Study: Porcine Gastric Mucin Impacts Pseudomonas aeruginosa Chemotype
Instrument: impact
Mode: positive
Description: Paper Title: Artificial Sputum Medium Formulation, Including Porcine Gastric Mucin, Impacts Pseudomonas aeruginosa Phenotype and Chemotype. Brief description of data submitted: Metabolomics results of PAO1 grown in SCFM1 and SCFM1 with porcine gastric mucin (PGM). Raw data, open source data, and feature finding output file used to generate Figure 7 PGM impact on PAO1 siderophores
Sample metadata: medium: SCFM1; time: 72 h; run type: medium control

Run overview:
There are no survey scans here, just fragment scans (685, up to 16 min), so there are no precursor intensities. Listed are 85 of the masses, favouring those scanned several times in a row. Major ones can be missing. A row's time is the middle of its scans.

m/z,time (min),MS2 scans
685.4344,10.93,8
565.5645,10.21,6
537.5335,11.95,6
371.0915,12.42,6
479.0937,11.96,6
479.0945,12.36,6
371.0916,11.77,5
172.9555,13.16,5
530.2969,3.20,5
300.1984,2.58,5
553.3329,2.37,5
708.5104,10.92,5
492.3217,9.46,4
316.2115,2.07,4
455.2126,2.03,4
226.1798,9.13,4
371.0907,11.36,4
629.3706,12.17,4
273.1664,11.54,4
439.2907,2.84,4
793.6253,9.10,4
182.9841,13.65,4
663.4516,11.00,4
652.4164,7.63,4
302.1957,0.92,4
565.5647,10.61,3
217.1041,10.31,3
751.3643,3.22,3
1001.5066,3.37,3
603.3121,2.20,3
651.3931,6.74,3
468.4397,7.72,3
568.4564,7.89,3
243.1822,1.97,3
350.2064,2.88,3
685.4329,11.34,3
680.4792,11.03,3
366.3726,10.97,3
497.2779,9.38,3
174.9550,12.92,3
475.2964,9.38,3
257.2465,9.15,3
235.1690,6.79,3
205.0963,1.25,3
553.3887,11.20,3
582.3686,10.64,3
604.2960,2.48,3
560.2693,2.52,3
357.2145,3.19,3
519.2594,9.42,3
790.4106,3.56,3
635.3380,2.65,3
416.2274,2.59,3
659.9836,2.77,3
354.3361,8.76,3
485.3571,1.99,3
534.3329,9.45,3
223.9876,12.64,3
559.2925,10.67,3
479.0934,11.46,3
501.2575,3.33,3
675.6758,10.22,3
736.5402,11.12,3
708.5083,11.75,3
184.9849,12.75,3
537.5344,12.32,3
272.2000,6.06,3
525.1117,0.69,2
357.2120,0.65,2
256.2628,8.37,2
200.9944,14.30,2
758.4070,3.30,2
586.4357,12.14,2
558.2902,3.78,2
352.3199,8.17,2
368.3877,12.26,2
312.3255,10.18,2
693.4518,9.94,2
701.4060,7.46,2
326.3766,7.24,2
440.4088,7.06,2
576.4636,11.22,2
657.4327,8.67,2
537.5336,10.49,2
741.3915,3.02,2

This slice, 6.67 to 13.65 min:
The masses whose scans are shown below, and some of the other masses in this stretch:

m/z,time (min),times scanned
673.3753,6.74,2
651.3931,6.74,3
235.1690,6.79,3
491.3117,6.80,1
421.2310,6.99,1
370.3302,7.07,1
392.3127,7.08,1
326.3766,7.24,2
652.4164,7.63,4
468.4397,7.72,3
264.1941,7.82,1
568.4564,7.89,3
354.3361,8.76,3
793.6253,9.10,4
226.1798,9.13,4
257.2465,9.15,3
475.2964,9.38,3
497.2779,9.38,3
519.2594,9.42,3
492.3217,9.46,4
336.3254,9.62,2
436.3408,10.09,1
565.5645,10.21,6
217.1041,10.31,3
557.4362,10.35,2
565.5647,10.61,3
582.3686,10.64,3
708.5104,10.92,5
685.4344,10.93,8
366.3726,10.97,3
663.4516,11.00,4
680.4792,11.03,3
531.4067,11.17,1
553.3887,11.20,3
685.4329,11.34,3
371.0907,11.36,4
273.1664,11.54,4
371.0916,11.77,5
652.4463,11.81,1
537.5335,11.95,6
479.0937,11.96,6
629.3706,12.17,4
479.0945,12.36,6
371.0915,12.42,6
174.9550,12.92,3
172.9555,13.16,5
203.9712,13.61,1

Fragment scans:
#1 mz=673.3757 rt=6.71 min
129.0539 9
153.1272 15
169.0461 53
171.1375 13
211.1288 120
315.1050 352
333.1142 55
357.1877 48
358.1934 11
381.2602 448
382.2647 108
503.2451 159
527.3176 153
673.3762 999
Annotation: Precursor loses C6H10O4 to 527.3176. Tentatively Rha-Rha-C10-C10, CCCCCCCC(CC(=O)O)OC(=O)CC(CCCCCCC)OC1OC(C)C(O)C(O)C1OC1OC(C)C(O)C(O)C1O or a related isomer (C32H58O13, [M+Na]+). Likely class: Fatty Acyls.

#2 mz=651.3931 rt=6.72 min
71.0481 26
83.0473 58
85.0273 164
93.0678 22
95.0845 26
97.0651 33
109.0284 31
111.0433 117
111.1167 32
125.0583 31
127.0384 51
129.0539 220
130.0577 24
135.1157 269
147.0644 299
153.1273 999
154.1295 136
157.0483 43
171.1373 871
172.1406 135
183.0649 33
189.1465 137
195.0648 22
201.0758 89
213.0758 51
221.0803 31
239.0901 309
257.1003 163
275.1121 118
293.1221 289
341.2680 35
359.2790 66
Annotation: Elutes with scan 1, and together they fit one molecule, C32H58O13, as [M+Na]+ there and [M+H]+ here. The ion is then C32H59O13+.
Chance of each structure for C32H58O13 [M+H]+: Rha-Rha-C10-C10, CCCCCCCC(CC(=O)O)OC(=O)CC(CCCCCCC)OC1OC(C)C(O)C(O)C1OC1OC(C)C(O)C(O)C1O: 0.49; CCCCCCCC(CC(=O)O)OC(=O)CC(CCCCCCC)OC1OC(C)C(O)C(OC2OC(C)C(O)C(O)C2O)C1O: 0.08; none of these: 0.43

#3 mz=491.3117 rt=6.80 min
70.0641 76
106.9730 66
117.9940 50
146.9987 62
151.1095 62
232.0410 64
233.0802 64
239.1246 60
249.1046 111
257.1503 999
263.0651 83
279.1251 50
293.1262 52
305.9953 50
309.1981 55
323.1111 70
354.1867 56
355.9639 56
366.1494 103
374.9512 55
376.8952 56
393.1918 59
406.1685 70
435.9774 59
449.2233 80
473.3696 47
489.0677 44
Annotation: Tentative composition C30H44NaO4+.

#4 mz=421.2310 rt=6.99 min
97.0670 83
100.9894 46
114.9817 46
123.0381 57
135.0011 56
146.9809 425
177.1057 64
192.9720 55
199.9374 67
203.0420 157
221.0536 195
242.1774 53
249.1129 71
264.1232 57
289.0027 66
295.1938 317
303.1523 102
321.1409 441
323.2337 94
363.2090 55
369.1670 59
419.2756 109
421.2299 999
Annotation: [M+Na]+ of C18H39O7P: Tri(butoxyethyl)phosphate, CCCCOCCOP(=O)(OCCOCCCC)OCCOCCCC, or an isomer much like it.

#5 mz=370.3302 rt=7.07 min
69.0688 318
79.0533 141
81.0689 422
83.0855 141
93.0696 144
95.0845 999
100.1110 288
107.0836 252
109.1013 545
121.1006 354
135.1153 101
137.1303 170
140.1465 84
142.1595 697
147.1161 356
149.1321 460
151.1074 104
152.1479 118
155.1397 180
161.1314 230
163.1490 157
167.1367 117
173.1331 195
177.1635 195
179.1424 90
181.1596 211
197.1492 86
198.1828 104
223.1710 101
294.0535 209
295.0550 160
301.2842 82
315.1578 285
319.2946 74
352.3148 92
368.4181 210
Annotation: Composition C22H44NO3+; not identified further.

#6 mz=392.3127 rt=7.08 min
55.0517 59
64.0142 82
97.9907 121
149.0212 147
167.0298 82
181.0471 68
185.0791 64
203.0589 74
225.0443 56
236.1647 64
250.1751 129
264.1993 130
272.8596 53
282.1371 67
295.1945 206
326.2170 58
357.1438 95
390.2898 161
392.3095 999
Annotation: Composition C22H43NNaO3+; not identified further. This ion alone may not settle the call.

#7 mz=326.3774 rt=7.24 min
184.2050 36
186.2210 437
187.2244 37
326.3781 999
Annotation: [M]+ of C22H48N: Didecyl-dimethylammonium, CCCCCCCCCC[N+](C)(C)CCCCCCCCCC, or an isomer much like it. Likely class: Organonitrogen compounds.

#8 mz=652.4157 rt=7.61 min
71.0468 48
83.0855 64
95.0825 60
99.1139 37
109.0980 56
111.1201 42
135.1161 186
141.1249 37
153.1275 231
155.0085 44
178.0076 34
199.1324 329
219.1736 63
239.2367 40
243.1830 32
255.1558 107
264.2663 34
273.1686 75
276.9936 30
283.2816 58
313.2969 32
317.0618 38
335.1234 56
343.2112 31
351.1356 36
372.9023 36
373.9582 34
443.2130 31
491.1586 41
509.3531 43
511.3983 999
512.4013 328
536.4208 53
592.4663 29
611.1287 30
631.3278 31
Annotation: Composition C32H63NO10P+; not identified further. Likely class: Glycerophospholipids.

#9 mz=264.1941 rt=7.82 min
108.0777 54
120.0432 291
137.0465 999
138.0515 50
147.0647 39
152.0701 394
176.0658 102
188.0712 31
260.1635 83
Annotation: C16H26NO2+; most likely C16H25NO2 as [M+H]+. No structure assigned. Likely class: Benzene and substituted derivatives.

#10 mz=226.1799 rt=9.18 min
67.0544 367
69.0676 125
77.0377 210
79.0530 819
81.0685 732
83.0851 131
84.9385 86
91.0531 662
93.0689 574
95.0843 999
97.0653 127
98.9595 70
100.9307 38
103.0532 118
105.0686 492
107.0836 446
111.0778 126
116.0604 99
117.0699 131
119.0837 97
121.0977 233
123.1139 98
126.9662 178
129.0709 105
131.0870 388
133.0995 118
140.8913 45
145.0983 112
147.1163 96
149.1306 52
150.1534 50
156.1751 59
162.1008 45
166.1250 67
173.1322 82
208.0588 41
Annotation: Composition C13H24NO2+; not identified further.

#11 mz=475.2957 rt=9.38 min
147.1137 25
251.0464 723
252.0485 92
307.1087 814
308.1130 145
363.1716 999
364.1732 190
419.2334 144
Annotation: C28H44O4P+; most likely C28H43O4P as [M+H]+. No structure assigned. Likely class: Organic phosphoric acids and derivatives.

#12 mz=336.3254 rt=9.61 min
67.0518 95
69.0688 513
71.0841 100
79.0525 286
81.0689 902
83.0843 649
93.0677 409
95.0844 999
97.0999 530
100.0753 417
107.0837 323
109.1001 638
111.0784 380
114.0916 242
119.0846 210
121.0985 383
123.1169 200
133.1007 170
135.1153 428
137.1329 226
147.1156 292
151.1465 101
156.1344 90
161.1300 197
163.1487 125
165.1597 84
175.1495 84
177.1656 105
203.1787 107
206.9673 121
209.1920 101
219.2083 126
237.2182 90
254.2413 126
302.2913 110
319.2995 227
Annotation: C22H42NO+; most likely C22H41NO as [M+H]+. No structure assigned.

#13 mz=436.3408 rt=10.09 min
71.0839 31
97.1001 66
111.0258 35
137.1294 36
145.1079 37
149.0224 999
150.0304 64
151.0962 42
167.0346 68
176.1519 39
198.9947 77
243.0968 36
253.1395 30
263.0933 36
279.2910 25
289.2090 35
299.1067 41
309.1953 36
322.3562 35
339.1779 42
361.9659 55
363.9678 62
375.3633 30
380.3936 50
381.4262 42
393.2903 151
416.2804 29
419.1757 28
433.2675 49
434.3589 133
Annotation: Composition C26H46NO4+; not identified further. Likely class: Benzene and substituted derivatives.
Chance of each structure for C26H42O4 [M+NH4]+: Dinonyl phthalate, CCCCCCCCCOC(=O)c1ccccc1C(=O)OCCCCCCCCC: 0.09; Octyl decyl phthalate, CCCCCCCCCCOC(=O)c1ccccc1C(=O)OCCCCCCCC: 0.04; bis(2-ethylheptyl) benzene-1,2-dicarboxylate, CCCCCC(CC)COC(=O)c1ccccc1C(=O)OCC(CC)CCCCC: 0.03; none of these: 0.84

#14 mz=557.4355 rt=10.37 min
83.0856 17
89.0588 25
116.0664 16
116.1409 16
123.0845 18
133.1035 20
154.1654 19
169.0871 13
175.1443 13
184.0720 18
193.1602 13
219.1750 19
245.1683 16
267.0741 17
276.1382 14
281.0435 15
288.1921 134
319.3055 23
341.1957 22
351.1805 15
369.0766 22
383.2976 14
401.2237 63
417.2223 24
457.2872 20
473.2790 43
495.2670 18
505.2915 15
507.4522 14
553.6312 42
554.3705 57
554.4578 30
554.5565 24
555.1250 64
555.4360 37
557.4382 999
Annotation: By mass alone: 89.0588 C4H9O2+, 83.0856 C6H11+. Often a marker: 89.0588 (polyethylene glycol unit); isomers are possible.

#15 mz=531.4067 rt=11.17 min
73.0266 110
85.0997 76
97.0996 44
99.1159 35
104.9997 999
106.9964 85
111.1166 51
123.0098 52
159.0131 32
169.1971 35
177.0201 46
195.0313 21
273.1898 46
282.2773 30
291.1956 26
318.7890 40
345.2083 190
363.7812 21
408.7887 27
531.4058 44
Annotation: C30H59O5S+; most likely C30H58O5S as [M+H]+. No structure assigned. Likely class: Carboxylic acids and derivatives.
Chance of each structure for C30H58O5S [M+H]+: Didodecyl 3,3'-sulphinylbispropionate, CCCCCCCCCCCCOC(=O)CC[S+]([O-])CCC(=O)OCCCCCCCCCCCC: 0.44; CCCCCCCCCCCCOC(=O)CCSCCC(=O)OCCCCCCC(O)CCCCC: 0.04; CCCCCCCCCCCCOC(=O)CCSCC(O)C(=O)OCCCCCCCCCCCC: 0.03; CCCCCCCCCCCCOC(=O)CCSCCC(=O)OCCCCCCCCCCCCO (in silico): 0.03; none of these: 0.46

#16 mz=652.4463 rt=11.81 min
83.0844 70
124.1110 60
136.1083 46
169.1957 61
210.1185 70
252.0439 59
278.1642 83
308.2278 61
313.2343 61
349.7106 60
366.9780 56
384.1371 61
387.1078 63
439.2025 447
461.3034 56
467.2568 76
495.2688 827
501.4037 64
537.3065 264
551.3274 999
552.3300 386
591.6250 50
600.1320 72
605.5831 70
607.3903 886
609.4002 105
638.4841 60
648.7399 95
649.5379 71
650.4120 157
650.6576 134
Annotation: By mass alone: 124.1110 C8H14N+, 83.0844 C6H11+.

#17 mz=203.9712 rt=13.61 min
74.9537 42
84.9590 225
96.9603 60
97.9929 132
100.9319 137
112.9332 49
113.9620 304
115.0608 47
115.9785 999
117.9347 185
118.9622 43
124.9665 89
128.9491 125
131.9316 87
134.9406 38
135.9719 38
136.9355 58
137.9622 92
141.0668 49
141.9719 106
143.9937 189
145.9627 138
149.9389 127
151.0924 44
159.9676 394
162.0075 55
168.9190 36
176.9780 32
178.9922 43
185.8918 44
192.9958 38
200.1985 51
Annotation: Reads as inorganic or metal-containing ion.

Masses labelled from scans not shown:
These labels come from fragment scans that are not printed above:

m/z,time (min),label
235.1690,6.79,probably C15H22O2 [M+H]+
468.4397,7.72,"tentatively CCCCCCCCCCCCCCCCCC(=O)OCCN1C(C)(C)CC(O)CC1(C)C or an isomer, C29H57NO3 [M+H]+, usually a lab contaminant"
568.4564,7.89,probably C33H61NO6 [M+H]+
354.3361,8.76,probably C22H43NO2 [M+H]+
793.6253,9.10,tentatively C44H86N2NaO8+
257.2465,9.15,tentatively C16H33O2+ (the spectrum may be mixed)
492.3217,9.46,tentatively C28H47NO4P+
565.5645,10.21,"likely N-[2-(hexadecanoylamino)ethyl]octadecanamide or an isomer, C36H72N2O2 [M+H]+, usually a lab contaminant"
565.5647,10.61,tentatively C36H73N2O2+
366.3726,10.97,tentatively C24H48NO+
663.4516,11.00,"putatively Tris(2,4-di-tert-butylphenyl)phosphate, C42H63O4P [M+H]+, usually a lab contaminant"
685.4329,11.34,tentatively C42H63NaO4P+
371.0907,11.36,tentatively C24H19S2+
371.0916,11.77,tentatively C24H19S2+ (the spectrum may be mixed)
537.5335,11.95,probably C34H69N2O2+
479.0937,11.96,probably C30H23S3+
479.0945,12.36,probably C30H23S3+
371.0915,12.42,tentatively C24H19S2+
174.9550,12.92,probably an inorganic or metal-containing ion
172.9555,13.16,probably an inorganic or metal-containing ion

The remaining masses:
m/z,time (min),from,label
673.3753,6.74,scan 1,"tentatively Rha-Rha-C10-C10 or an isomer, C32H58O13 [M+Na]+"
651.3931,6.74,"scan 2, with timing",probably [M+H]+ of the molecule that gives 673.3753 (tentatively Rha-Rha-C10-C10 or an isomer)
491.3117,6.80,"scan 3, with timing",probably [2M+Na]+ of the molecule that gives 235.1690 (C15H22O2)
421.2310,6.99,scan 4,"likely Tri(butoxyethyl)phosphate or an isomer, C18H39O7P [M+Na]+, usually a lab contaminant"
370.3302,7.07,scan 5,C22H44NO3+
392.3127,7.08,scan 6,probably C22H43NNaO3+
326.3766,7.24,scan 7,"Didecyl-dimethylammonium or an isomer, C22H48N [M]+, usually a lab contaminant"
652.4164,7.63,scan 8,C32H63NO10P+
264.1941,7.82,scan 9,probably C16H25NO2 [M+H]+
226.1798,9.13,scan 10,C13H24NO2+
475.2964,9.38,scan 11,probably C28H43O4P [M+H]+
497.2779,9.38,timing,probably [M+Na]+ of the molecule that gives 475.2964 (C28H43O4P)
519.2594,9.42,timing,probably [M+2Na-H]+ of the molecule that gives 475.2964 (C28H43O4P)
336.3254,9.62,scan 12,probably C22H41NO [M+H]+
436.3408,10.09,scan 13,C26H46NO4+
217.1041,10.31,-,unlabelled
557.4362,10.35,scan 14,unlabelled
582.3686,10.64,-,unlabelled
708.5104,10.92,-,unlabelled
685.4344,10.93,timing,"probably [M+Na]+ of the molecule that gives 663.4516 (putatively Tris(2,4-di-tert-butylphenyl)phosphate), usually a lab contaminant"
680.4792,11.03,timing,"probably [M+NH4]+ of the molecule that gives 663.4516 (putatively Tris(2,4-di-tert-butylphenyl)phosphate), usually a lab contaminant"
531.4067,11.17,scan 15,probably C30H58O5S [M+H]+
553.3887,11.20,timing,probably [M+Na]+ of the molecule that gives 531.4067 (C30H58O5S)
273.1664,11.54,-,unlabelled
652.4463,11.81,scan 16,unlabelled
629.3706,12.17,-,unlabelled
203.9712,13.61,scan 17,probably an inorganic or metal-containing ion

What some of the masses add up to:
- At 6.74 min, 2 masses probably come from one molecule, tentatively Rha-Rha-C10-C10 or an isomer (C32H58O13): 673.3753 [M+Na]+ and 651.3931 [M+H]+.
- At 6.79 min, 2 masses probably come from one molecule, C15H22O2: 235.1690 [M+H]+ and 491.3117 [2M+Na]+.
- At 9.38 min, 3 masses probably come from one molecule, C28H43O4P: 475.2964 [M+H]+, 497.2779 [M+Na]+ and 519.2594 [M+2Na-H]+.
- At 11.00 min, 3 masses probably come from one molecule, putatively Tris(2,4-di-tert-butylphenyl)phosphate (C42H63O4P), usually a lab contaminant: 663.4516 [M+H]+, 685.4344 [M+Na]+ and 680.4792 [M+NH4]+.
- At 11.17 min, 2 masses probably come from one molecule, C30H58O5S: 531.4067 [M+H]+ and 553.3887 [M+Na]+.